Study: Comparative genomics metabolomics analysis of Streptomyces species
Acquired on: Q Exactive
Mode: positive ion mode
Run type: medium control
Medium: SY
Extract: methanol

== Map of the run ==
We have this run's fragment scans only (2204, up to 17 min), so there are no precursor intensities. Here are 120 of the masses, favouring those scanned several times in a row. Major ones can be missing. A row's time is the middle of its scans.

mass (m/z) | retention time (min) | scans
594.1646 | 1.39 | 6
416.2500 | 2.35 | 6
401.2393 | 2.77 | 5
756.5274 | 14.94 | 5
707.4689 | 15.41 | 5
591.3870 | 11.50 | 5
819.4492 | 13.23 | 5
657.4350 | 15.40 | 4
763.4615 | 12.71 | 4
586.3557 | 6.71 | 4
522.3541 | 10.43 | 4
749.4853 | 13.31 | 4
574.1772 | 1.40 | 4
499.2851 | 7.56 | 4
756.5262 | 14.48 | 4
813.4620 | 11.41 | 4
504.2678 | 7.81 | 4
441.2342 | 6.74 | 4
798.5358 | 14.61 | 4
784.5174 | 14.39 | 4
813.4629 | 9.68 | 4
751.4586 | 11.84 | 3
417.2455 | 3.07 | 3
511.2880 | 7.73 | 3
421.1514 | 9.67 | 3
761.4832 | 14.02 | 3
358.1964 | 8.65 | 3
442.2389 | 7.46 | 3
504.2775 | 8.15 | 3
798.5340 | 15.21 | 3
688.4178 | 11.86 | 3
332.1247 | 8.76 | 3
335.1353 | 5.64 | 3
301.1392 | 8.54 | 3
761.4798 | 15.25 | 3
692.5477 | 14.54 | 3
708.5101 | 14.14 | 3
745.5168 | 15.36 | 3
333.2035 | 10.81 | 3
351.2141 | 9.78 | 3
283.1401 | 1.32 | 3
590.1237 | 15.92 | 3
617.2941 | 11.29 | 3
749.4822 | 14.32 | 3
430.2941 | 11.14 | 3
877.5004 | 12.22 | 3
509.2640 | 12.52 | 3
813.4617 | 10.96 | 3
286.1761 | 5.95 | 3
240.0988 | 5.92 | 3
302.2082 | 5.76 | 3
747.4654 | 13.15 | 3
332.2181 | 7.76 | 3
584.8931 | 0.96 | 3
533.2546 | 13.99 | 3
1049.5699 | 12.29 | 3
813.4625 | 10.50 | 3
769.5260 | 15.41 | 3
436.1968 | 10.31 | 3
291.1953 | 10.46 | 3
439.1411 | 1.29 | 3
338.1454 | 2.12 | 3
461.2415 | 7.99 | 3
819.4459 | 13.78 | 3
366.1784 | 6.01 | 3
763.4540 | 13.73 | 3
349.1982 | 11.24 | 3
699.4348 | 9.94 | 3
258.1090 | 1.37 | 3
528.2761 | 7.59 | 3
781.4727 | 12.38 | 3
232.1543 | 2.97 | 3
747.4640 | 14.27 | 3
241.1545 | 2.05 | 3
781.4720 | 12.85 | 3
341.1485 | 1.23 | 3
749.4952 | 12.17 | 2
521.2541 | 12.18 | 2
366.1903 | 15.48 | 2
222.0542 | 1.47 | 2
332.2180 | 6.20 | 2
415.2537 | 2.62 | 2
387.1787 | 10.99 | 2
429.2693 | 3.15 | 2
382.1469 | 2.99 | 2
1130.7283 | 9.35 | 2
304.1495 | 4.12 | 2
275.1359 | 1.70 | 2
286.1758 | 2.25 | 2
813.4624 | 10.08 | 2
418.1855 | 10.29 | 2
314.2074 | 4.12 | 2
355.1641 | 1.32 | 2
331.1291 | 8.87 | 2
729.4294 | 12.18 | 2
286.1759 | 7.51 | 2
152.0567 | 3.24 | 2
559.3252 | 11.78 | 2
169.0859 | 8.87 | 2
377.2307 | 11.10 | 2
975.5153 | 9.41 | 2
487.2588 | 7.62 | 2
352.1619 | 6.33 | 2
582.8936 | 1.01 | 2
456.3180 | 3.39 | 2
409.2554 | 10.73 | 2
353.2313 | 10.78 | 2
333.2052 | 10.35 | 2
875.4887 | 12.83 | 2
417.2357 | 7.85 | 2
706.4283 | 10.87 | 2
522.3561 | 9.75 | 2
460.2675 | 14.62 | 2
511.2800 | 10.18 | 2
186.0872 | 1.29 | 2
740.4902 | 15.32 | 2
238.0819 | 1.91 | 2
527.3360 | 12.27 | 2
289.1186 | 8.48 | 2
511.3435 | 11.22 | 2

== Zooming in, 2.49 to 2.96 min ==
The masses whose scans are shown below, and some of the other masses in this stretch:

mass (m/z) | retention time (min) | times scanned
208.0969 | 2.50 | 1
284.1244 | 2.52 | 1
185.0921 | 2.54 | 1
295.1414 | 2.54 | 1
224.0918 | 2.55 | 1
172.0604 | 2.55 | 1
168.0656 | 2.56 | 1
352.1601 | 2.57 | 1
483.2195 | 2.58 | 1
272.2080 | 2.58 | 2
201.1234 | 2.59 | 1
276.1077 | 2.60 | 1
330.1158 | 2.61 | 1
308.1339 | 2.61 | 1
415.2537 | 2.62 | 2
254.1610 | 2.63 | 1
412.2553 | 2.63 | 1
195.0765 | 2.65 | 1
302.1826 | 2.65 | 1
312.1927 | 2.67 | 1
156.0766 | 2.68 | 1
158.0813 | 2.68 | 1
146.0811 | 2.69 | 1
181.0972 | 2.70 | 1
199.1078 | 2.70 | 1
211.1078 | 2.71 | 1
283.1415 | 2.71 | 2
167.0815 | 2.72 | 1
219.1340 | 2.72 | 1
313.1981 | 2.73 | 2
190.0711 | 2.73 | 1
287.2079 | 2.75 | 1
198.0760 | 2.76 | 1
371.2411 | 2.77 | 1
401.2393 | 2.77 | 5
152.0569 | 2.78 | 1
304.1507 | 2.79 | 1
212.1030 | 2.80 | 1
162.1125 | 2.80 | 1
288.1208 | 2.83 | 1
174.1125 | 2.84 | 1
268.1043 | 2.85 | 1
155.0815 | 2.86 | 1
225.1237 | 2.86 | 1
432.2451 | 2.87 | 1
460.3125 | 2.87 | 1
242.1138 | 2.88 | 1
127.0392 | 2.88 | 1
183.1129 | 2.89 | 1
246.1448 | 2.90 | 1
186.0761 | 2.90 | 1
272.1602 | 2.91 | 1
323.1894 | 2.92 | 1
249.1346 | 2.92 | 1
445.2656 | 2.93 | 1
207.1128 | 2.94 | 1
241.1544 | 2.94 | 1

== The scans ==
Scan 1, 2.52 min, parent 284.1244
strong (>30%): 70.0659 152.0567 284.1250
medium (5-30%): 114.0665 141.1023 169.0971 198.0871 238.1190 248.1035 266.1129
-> Best ion formula, uncertain: C12H18N3O5+. This scan alone may not settle the call.
Peak assignments: 284.1250 precursor; 248.1035 C12H14N3O3+; 238.1190 C11H16N3O3+; 198.0871 C8H12N3O3+; 169.0971 C8H13N2O2+; 141.1023 C7H13N2O+; 114.0665 C4H8N3O+; 70.0659 C4H8N+

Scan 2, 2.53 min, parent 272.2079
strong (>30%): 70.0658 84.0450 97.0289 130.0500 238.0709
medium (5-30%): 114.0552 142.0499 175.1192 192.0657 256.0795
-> Low-mass fragments fit 70.0658 C4H8N+.

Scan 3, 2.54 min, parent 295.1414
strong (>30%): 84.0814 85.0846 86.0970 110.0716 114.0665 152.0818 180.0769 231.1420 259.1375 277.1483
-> Low-mass fragments fit 152.0818 C7H10N3O+, 114.0665 C4H8N3O+, 110.0716 C5H8N3+, 86.0970 C5H12N+, 84.0814 C5H10N+.

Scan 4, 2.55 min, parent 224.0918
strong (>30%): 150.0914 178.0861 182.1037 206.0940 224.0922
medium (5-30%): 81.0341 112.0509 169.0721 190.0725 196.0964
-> Best ion formula, uncertain: C11H14NO4+.
Peak assignments: 224.0922 precursor; 196.0964 C10H14NO3+; 178.0861 C10H12NO2+; 150.0914 C9H12NO+; 81.0341 C5H5O+

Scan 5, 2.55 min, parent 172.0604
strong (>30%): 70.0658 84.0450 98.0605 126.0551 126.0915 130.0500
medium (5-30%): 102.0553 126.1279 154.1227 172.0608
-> Likely formula C7H9NO4 ([M+H]+, ion C7H10NO4+). This scan alone may not settle the call.
Peak assignments: 172.0608 precursor; 130.0500 C5H8NO3+; 126.0551 C6H8NO2+; 102.0553 C4H8NO2+; 98.0605 C5H8NO+; 84.0450 C4H6NO+; 70.0658 C4H8N+

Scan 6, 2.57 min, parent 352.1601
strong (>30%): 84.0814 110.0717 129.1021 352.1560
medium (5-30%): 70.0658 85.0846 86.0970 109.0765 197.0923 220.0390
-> Low-mass fragments fit 129.1021 C6H13N2O+, 110.0717 C5H8N3+, 109.0765 C6H9N2+, 86.0970 C5H12N+, 84.0814 C5H10N+, 70.0658 C4H8N+.

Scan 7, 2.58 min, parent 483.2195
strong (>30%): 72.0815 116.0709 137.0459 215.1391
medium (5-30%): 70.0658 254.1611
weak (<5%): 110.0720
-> Low-mass fragments fit 137.0459 C5H5N4O+, 116.0709 C5H10NO2+, 72.0815 C4H10N+, 70.0658 C4H8N+. Tentative formulas, best first: C20H31N6O8+ 0.13.

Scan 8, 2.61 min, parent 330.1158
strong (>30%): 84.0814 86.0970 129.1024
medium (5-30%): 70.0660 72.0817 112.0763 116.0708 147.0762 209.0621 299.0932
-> Likely formula C12H21NO8 ([M+Na]+, ion C12H21NNaO8+). Class: Organooxygen compounds. This scan alone may not settle the call.
Peak assignments: 116.0708 C5H10NO2+; 112.0763 C6H10NO+; 86.0970 C5H12N+; 84.0814 C5H10N+; 72.0817 C4H10N+; 70.0660 C4H8N+
Possible structures for C12H21NO8 [M+Na]+ (probability): COC1OC(CO)C(O)C(OC(C)C(=O)O)C1NC(C)=O (0.44); not listed (0.56)

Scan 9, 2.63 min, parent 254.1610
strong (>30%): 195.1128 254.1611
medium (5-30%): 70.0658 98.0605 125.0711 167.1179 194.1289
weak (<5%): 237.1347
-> [M+H]+ of C11H19N5O2; a weak lead is Verpacamide A, NC(N)=NCCCC1NC(=O)C2CCCN2C1=O or something close to it. Class: Carboxylic acids and derivatives.
Peak assignments: 254.1611 precursor; 237.1347 C11H17N4O2+; 195.1128 C10H15N2O2+; 194.1289 C10H16N3O+; 167.1179 C9H15N2O+; 125.0711 C6H9N2O+; 98.0605 C5H8NO+; 70.0658 C4H8N+

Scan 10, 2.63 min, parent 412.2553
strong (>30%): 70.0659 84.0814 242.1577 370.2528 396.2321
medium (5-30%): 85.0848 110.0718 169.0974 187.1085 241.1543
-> Low-mass fragments fit 169.0974 C8H13N2O2+, 110.0718 C5H8N3+, 84.0814 C5H10N+, 70.0659 C4H8N+.

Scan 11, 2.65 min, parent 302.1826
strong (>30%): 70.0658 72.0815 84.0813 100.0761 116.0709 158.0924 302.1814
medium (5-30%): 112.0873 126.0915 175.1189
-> Level 4: C12H23N5O4 | [M+H]+.
Peak assignments: 302.1814 precursor; 175.1189 C6H15N4O2+; 158.0924 C6H12N3O2+; 126.0915 C7H12NO+; 116.0709 C5H10NO2+; 112.0873 C5H10N3+; 100.0761 C5H10NO+; 84.0813 C5H10N+; 72.0815 C4H10N+; 70.0658 C4H8N+

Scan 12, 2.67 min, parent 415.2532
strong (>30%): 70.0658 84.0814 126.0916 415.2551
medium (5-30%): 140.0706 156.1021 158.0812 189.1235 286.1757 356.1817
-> Best ion formula, uncertain: C19H35N4O6+.
Peak assignments: 415.2551 precursor; 356.1817 C16H26N3O6+; 286.1757 C13H24N3O4+; 189.1235 C8H17N2O3+; 158.0812 C7H12NO3+; 156.1021 C8H14NO2+; 140.0706 C7H10NO2+; 126.0916 C7H12NO+; 84.0814 C5H10N+; 70.0658 C4H8N+

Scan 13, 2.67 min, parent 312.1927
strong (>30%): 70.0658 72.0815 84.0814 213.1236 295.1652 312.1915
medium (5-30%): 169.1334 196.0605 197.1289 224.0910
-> [M+H]+ of C15H25N3O4; a weak lead is Val-pro-pro, CC(C)C(N)C(=O)N1CCCC1C(=O)N1CCCC1C(=O)O or something close to it.
Peak assignments: 312.1915 precursor; 295.1652 C15H23N2O4+; 213.1236 C10H17N2O3+; 197.1289 C10H17N2O2+; 196.0605 C9H10NO4+; 169.1334 C9H17N2O+; 84.0814 C5H10N+; 72.0815 C4H10N+; 70.0658 C4H8N+

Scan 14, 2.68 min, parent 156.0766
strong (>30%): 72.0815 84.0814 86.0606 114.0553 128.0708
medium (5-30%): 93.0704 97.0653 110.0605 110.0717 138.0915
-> [M+H]+ of C6H9N3O2; best candidate, uncertain: histidine, NC(Cc1c[nH]cn1)C(=O)O.
Peak assignments: 114.0553 C5H8NO2+; 110.0717 C5H8N3+; 86.0606 C4H8NO+; 84.0814 C5H10N+; 72.0815 C4H10N+
Possible structures for C6H9N3O2 [M+H]+ (probability): histidine, NC(Cc1c[nH]cn1)C(=O)O (0.63); not listed (0.37)

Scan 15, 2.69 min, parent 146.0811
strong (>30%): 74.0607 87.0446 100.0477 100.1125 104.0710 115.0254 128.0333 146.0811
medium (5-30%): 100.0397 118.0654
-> The ion is C6H12NO3+. May be an in-source fragment.
Peak assignments: 146.0811 precursor; 104.0710 C4H10NO2+; 100.0397 C4H6NO2+; 87.0446 C4H7O2+; 74.0607 C3H8NO+

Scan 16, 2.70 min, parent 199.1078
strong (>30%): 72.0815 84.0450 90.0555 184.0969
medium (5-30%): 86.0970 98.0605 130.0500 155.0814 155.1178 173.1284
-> The ion is C9H15N2O3+.
Peak assignments: 155.1178 C8H15N2O+; 155.0814 C7H11N2O2+; 130.0500 C5H8NO3+; 98.0605 C5H8NO+; 90.0555 C3H8NO2+; 86.0970 C5H12N+; 84.0450 C4H6NO+; 72.0815 C4H10N+

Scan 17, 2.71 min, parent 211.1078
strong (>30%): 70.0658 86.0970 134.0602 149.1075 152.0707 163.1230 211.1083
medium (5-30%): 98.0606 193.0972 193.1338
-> [M+H]+ of C10H14N2O3; best candidate, uncertain: CC(=O)NCc1c(CO)cnc(C)c1O.
Peak assignments: 211.1083 precursor; 193.0972 C10H13N2O2+; 152.0707 C8H10NO2+; 149.1075 C9H13N2+; 134.0602 C8H8NO+; 98.0606 C5H8NO+; 86.0970 C5H12N+; 70.0658 C4H8N+
Possible structures for C10H14N2O3 [M+H]+ (probability): CC(=O)NCc1c(CO)cnc(C)c1O (0.54); CC(=O)NCc1c(C)cc(C)n(O)c1=O (0.04); not listed (0.42)

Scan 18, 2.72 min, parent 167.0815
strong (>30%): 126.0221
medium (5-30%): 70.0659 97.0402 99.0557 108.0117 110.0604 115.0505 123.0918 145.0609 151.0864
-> The ion is C8H11N2O2+. This scan alone may not settle the call. Much of the strong signal is not assigned to this ion.

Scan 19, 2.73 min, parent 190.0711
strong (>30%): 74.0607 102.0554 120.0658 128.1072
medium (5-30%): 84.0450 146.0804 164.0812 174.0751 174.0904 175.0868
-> The ion is C7H12NO5+. Class: Carboxylic acids and derivatives.
Peak assignments: 120.0658 C4H10NO3+; 102.0554 C4H8NO2+; 84.0450 C4H6NO+; 74.0607 C3H8NO+

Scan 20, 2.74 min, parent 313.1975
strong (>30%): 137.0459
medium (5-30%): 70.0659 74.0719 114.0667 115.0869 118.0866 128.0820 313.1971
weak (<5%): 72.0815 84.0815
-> Best ion formula, uncertain: C13H25N6O3+. The call may need more than this one scan.
Peak assignments: 313.1971 precursor; 137.0459 C5H5N4O+; 128.0820 C5H10N3O+; 118.0866 C5H12NO2+; 115.0869 C5H11N2O+; 114.0667 C4H8N3O+; 84.0815 C5H10N+; 72.0815 C4H10N+; 70.0659 C4H8N+
Possible structures for C13H24N6O3 [M+H]+ (probability): NC(=O)C1CCCN1C(=O)CNC(=O)CCCCN=C(N)N (in silico) (0.10); not listed (0.90)

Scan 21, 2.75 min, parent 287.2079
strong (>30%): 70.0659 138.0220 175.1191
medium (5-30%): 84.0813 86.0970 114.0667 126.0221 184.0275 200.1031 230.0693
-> Best ion formula, uncertain: C13H27N4O3+. Class: Carboxylic acids and derivatives.
Peak assignments: 200.1031 C8H14N3O3+; 175.1191 C6H15N4O2+; 114.0667 C4H8N3O+; 86.0970 C5H12N+; 84.0813 C5H10N+; 70.0659 C4H8N+

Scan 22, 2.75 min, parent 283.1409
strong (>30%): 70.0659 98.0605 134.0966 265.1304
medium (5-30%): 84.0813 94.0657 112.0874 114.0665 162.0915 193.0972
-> Losses from the precursor: H2O to 265.1304. Tentative formulas, best first: C12H19N4O4+ 0.51. If right, neutral C12H18N4O4, [M+H]+. If C12H19N4O4+: peaks explained: 265.1304 C12H17N4O3+, 193.0972 C10H13N2O2+, 162.0915 C10H12NO+, 134.0966 C9H12N+, 114.0665 C4H8N3O+, 112.0874 C5H10N3+, 98.0605 C5H8NO+, 94.0657 C6H8N+, 84.0813 C5H10N+, 70.0659 C4H8N+.

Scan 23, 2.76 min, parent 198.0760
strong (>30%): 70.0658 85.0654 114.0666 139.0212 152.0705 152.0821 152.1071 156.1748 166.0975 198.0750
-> Best ion formula, uncertain: C9H12NO4+.

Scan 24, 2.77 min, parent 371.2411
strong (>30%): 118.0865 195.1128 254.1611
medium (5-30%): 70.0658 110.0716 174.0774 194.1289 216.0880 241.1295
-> Low-mass fragments fit 118.0865 C5H12NO2+, 110.0716 C5H8N3+, 70.0658 C4H8N+.

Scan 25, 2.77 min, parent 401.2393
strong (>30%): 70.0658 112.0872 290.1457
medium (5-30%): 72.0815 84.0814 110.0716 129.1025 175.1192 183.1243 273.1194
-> Best ion formula, uncertain: C18H33N4O6+. This scan alone may not settle the call.
Peak assignments: 273.1194 C10H17N4O5+; 183.1243 C8H15N4O+; 175.1192 C6H15N4O2+; 129.1025 C6H13N2O+; 112.0872 C5H10N3+; 110.0716 C5H8N3+; 84.0814 C5H10N+; 72.0815 C4H10N+; 70.0658 C4H8N+

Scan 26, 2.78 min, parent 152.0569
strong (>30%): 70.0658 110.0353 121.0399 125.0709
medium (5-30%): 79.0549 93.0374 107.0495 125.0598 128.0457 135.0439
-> Best ion formula, uncertain: C5H6N5O+. Much of the strong signal is not assigned to this ion.

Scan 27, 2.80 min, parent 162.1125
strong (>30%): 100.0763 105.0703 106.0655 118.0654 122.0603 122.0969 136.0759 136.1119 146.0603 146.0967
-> Best ion formula, uncertain: C7H16NO3+. Much of the strong signal is not assigned to this ion.

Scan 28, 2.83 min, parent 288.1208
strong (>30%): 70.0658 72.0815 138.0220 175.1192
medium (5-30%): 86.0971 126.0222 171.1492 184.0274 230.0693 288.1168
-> Low-mass fragments fit 86.0971 C5H12N+, 72.0815 C4H10N+, 70.0658 C4H8N+.

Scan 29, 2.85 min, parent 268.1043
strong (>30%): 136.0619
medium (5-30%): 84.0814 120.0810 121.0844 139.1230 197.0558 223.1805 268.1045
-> [M+H]+ of C10H13N5O4; a weak lead is Adenosine, Nc1ncnc2c1ncn2C1OC(CO)C(O)C1O or something close to it. Class: Purine nucleosides.
Peak assignments: 268.1045 precursor; 197.0558 C8H9N2O4+; 136.0619 C5H6N5+; 120.0810 C8H10N+; 84.0814 C5H10N+
Possible structures for C10H13N5O4 [M+H]+ (probability): Adenosine, Nc1ncnc2c1ncn2C1OC(CO)C(O)C1O (0.35); not listed (0.65)

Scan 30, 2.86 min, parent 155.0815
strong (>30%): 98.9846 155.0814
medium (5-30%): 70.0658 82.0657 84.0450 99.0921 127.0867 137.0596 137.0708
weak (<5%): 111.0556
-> Likely formula C7H10N2O2 ([M+H]+, ion C7H11N2O2+). Class: Carboxylic acids and derivatives.
Peak assignments: 155.0814 precursor; 137.0708 C7H9N2O+; 127.0867 C6H11N2O+; 111.0556 C5H7N2O+; 99.0921 C5H11N2+; 84.0450 C4H6NO+; 82.0657 C5H8N+; 70.0658 C4H8N+
Possible structures for C7H10N2O2 [M+H]+ (probability): Cyclo-prolylglycine, O=C1NCC(=O)N2CCCC12 (0.46); 3-prop-2-enylpiperazine-2,5-dione, C=CCC1NC(=O)CNC1=O (0.10); 3-propan-2-ylidenepiperazine-2,5-dione, CC(C)=C1NC(=O)CNC1=O (0.06); not listed (0.38)

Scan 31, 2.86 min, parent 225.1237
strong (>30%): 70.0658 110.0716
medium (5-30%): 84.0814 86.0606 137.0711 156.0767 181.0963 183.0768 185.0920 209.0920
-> Best ion formula, uncertain: C11H17N2O3+. Another ion of the same compound would help confirm this.
Peak assignments: 209.0920 C10H13N2O3+; 185.0920 C8H13N2O3+; 183.0768 C8H11N2O3+; 137.0711 C7H9N2O+; 86.0606 C4H8NO+; 84.0814 C5H10N+; 70.0658 C4H8N+

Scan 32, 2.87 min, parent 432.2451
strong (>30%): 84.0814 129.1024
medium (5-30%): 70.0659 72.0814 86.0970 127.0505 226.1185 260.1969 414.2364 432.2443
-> Likely formula C18H33N5O7 ([M+H]+, ion C18H34N5O7+). Class: Polypeptides.
Peak assignments: 432.2443 precursor; 414.2364 C18H32N5O6+; 260.1969 C12H26N3O3+; 226.1185 C10H16N3O3+; 129.1024 C6H13N2O+; 127.0505 C5H7N2O2+; 86.0970 C5H12N+; 84.0814 C5H10N+; 72.0814 C4H10N+; 70.0659 C4H8N+

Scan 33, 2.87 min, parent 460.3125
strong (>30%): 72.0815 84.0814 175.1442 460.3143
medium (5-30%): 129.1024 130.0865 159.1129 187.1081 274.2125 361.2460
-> Likely formula C21H41N5O6 ([M+H]+, ion C21H42N5O6+).
Peak assignments: 460.3143 precursor; 361.2460 C16H33N4O5+; 274.2125 C13H28N3O3+; 187.1081 C8H15N2O3+; 175.1442 C8H19N2O2+; 159.1129 C7H15N2O2+; 130.0865 C6H12NO2+; 129.1024 C6H13N2O+; 84.0814 C5H10N+; 72.0815 C4H10N+
Possible structures for C21H41N5O6 [M+H]+ (probability): CC(C)CC(NC(=O)CCC(N)C(=O)O)C(=O)NC(CCCCNCCCCN)C(=O)O (0.19); CCC(C)C(NC(=O)C(C)N)C(=O)NC(C(=O)NC(CCCCN(C)C)C(=O)O)C(C)O (in silico) (0.04); not listed (0.77)

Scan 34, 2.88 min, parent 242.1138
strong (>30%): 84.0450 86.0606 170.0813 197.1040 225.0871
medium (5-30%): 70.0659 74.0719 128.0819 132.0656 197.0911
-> Best ion formula, uncertain: C10H16N3O4+.
Peak assignments: 225.0871 C10H13N2O4+; 170.0813 C8H12NO3+; 132.0656 C5H10NO3+; 128.0819 C5H10N3O+; 86.0606 C4H8NO+; 84.0450 C4H6NO+; 70.0659 C4H8N+

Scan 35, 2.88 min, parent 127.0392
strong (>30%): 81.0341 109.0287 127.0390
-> The ion is C6H7O3+.
Peak assignments: 127.0390 precursor; 109.0287 C6H5O2+; 81.0341 C5H5O+

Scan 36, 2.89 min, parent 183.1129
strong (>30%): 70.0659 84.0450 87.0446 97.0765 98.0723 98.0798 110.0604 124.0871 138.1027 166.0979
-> Best ion formula, uncertain: C9H15N2O2+. Another ion of the same compound would help confirm this.
Peak assignments: 110.0604 C6H8NO+; 97.0765 C5H9N2+; 87.0446 C4H7O2+; 84.0450 C4H6NO+; 70.0659 C4H8N+

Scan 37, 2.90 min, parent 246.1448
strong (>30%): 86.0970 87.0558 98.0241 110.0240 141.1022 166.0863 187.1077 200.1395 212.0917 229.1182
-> Likely formula C10H19N3O4 ([M+H]+, ion C10H20N3O4+).
Peak assignments: 229.1182 C10H17N2O4+; 200.1395 C9H18N3O2+; 187.1077 C8H15N2O3+; 166.0863 C9H12NO2+; 141.1022 C7H13N2O+; 110.0240 C5H4NO2+; 98.0241 C4H4NO2+; 87.0558 C3H7N2O+; 86.0970 C5H12N+
Possible structures for C10H19N3O4 [M+H]+ (probability): Asparaginyl-Isoleucine, CCC(C)C(NC(=O)C(N)CC(N)=O)C(=O)O (0.18); Asn-Leu, CC(C)CC(NC(=O)C(N)CC(N)=O)C(=O)O (0.04); not listed (0.78)

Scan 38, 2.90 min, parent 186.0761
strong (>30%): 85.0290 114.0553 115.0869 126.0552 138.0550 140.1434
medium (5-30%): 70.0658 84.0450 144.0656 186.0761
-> The ion is C8H12NO4+.
Peak assignments: 186.0761 precursor; 144.0656 C6H10NO3+; 138.0550 C7H8NO2+; 126.0552 C6H8NO2+; 114.0553 C5H8NO2+; 85.0290 C4H5O2+; 84.0450 C4H6NO+; 70.0658 C4H8N+

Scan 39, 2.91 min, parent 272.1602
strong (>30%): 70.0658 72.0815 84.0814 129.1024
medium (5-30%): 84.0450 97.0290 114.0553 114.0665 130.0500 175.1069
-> Best ion formula, uncertain: C12H22N3O4+. Class: Carboxylic acids and derivatives.
Peak assignments: 130.0500 C5H8NO3+; 129.1024 C6H13N2O+; 114.0665 C4H8N3O+; 114.0553 C5H8NO2+; 97.0290 C5H5O2+; 84.0814 C5H10N+; 84.0450 C4H6NO+; 72.0815 C4H10N+; 70.0658 C4H8N+

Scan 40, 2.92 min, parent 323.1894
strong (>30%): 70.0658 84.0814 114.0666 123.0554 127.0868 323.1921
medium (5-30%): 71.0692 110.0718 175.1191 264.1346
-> Low-mass fragments fit 127.0868 C6H11N2O+, 123.0554 C6H7N2O+, 114.0666 C4H8N3O+, 110.0718 C5H8N3+, 84.0814 C5H10N+, 70.0658 C4H8N+.

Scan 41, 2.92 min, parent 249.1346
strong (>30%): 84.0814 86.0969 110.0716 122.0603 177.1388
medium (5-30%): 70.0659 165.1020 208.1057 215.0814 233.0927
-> Best ion formula, uncertain: C12H17N4O2+. The call may need more than this one scan.
Peak assignments: 177.1388 C11H17N2+; 165.1020 C9H13N2O+; 122.0603 C7H8NO+; 110.0716 C5H8N3+; 86.0969 C5H12N+; 84.0814 C5H10N+; 70.0659 C4H8N+
Possible structures for C12H16N4O2 [M+H]+ (probability): Histidylproline diketopiperazine, O=C1NC(Cc2cnc[nH]2)C(=O)N2CCCCC12 (0.29); not listed (0.71)

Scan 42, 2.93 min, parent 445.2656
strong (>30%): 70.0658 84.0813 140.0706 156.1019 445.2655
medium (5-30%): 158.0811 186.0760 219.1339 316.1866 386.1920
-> Best ion formula, uncertain: C20H37N4O7+.
Peak assignments: 445.2655 precursor; 386.1920 C17H28N3O7+; 316.1866 C14H26N3O5+; 219.1339 C9H19N2O4+; 186.0760 C8H12NO4+; 158.0811 C7H12NO3+; 156.1019 C8H14NO2+; 140.0706 C7H10NO2+; 84.0813 C5H10N+; 70.0658 C4H8N+

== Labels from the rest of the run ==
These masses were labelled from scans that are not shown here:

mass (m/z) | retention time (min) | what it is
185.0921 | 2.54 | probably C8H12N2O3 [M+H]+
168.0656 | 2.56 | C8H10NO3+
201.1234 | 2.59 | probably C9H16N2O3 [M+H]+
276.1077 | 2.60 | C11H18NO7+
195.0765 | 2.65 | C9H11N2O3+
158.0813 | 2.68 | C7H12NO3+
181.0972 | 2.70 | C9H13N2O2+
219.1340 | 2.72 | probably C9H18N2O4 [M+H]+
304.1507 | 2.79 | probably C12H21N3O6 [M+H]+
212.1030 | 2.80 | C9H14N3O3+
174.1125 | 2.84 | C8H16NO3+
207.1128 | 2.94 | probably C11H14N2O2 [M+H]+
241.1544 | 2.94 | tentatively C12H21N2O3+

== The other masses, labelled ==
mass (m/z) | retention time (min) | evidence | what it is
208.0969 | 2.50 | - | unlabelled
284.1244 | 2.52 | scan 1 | tentatively C12H18N3O5+
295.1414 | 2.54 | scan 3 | unlabelled
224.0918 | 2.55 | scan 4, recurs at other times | tentatively C11H14NO4+ (perhaps background, or a peak's tail)
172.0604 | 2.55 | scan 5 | probably C7H9NO4 [M+H]+
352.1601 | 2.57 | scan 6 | unlabelled
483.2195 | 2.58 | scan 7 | unlabelled
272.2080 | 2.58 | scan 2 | unlabelled
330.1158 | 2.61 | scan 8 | probably C12H21NO8 [M+Na]+
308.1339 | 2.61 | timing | probably [M+H]+ of the molecule that gives 330.1158 (C12H21NO8)
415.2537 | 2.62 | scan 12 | tentatively C19H35N4O6+
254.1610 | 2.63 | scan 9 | tentatively Verpacamide A or an isomer, C11H19N5O2 [M+H]+
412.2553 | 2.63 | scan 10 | unlabelled
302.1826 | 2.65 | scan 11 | probably C12H23N5O4 [M+H]+
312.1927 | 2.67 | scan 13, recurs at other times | tentatively Val-pro-pro or an isomer, C15H25N3O4 [M+H]+ (perhaps background, or a peak's tail)
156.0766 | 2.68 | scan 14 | tentatively histidine, C6H9N3O2 [M+H]+
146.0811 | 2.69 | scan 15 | C6H12NO3+
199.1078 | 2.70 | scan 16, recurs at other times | C9H15N2O3+ (perhaps background, or a peak's tail)
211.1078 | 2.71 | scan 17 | tentatively CC(=O)NCc1c(CO)cnc(C)c1O, C10H14N2O3 [M+H]+
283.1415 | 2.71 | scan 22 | unlabelled
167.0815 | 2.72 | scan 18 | probably C8H11N2O2+ (the spectrum may be mixed)
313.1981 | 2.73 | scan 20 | tentatively C13H25N6O3+
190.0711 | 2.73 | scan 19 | C7H12NO5+
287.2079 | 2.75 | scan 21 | tentatively C13H27N4O3+
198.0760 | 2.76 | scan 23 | tentatively C9H12NO4+
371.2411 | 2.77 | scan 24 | unlabelled
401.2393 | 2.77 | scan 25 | tentatively C18H33N4O6+
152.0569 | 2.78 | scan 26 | tentatively C5H6N5O+ (the spectrum may be mixed)
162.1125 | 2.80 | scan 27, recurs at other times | tentatively C7H16NO3+ (the spectrum may be mixed) (perhaps background, or a peak's tail)
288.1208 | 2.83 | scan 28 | unlabelled
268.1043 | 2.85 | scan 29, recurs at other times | tentatively Adenosine or an isomer, C10H13N5O4 [M+H]+ (perhaps background, or a peak's tail)
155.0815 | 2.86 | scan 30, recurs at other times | probably C7H10N2O2 [M+H]+ (perhaps background, or a peak's tail)
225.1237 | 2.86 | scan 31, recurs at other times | tentatively C11H17N2O3+ (perhaps background, or a peak's tail)
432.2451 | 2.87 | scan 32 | probably C18H33N5O7 [M+H]+
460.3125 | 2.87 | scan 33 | probably C21H41N5O6 [M+H]+
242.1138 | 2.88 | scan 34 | tentatively C10H16N3O4+
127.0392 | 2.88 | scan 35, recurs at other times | C6H7O3+ (perhaps background, or a peak's tail)
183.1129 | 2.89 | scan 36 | tentatively C9H15N2O2+
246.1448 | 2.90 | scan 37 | probably C10H19N3O4 [M+H]+
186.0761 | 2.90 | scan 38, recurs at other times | C8H12NO4+ (perhaps background, or a peak's tail)
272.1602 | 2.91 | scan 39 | tentatively C12H22N3O4+
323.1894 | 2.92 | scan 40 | unlabelled
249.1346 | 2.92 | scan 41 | tentatively C12H17N4O2+
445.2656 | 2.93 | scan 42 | tentatively C20H37N4O7+

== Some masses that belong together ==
- At 2.61 min, 2 masses probably come from one molecule, C12H21NO8: 330.1158 [M+Na]+ and 308.1339 [M+H]+.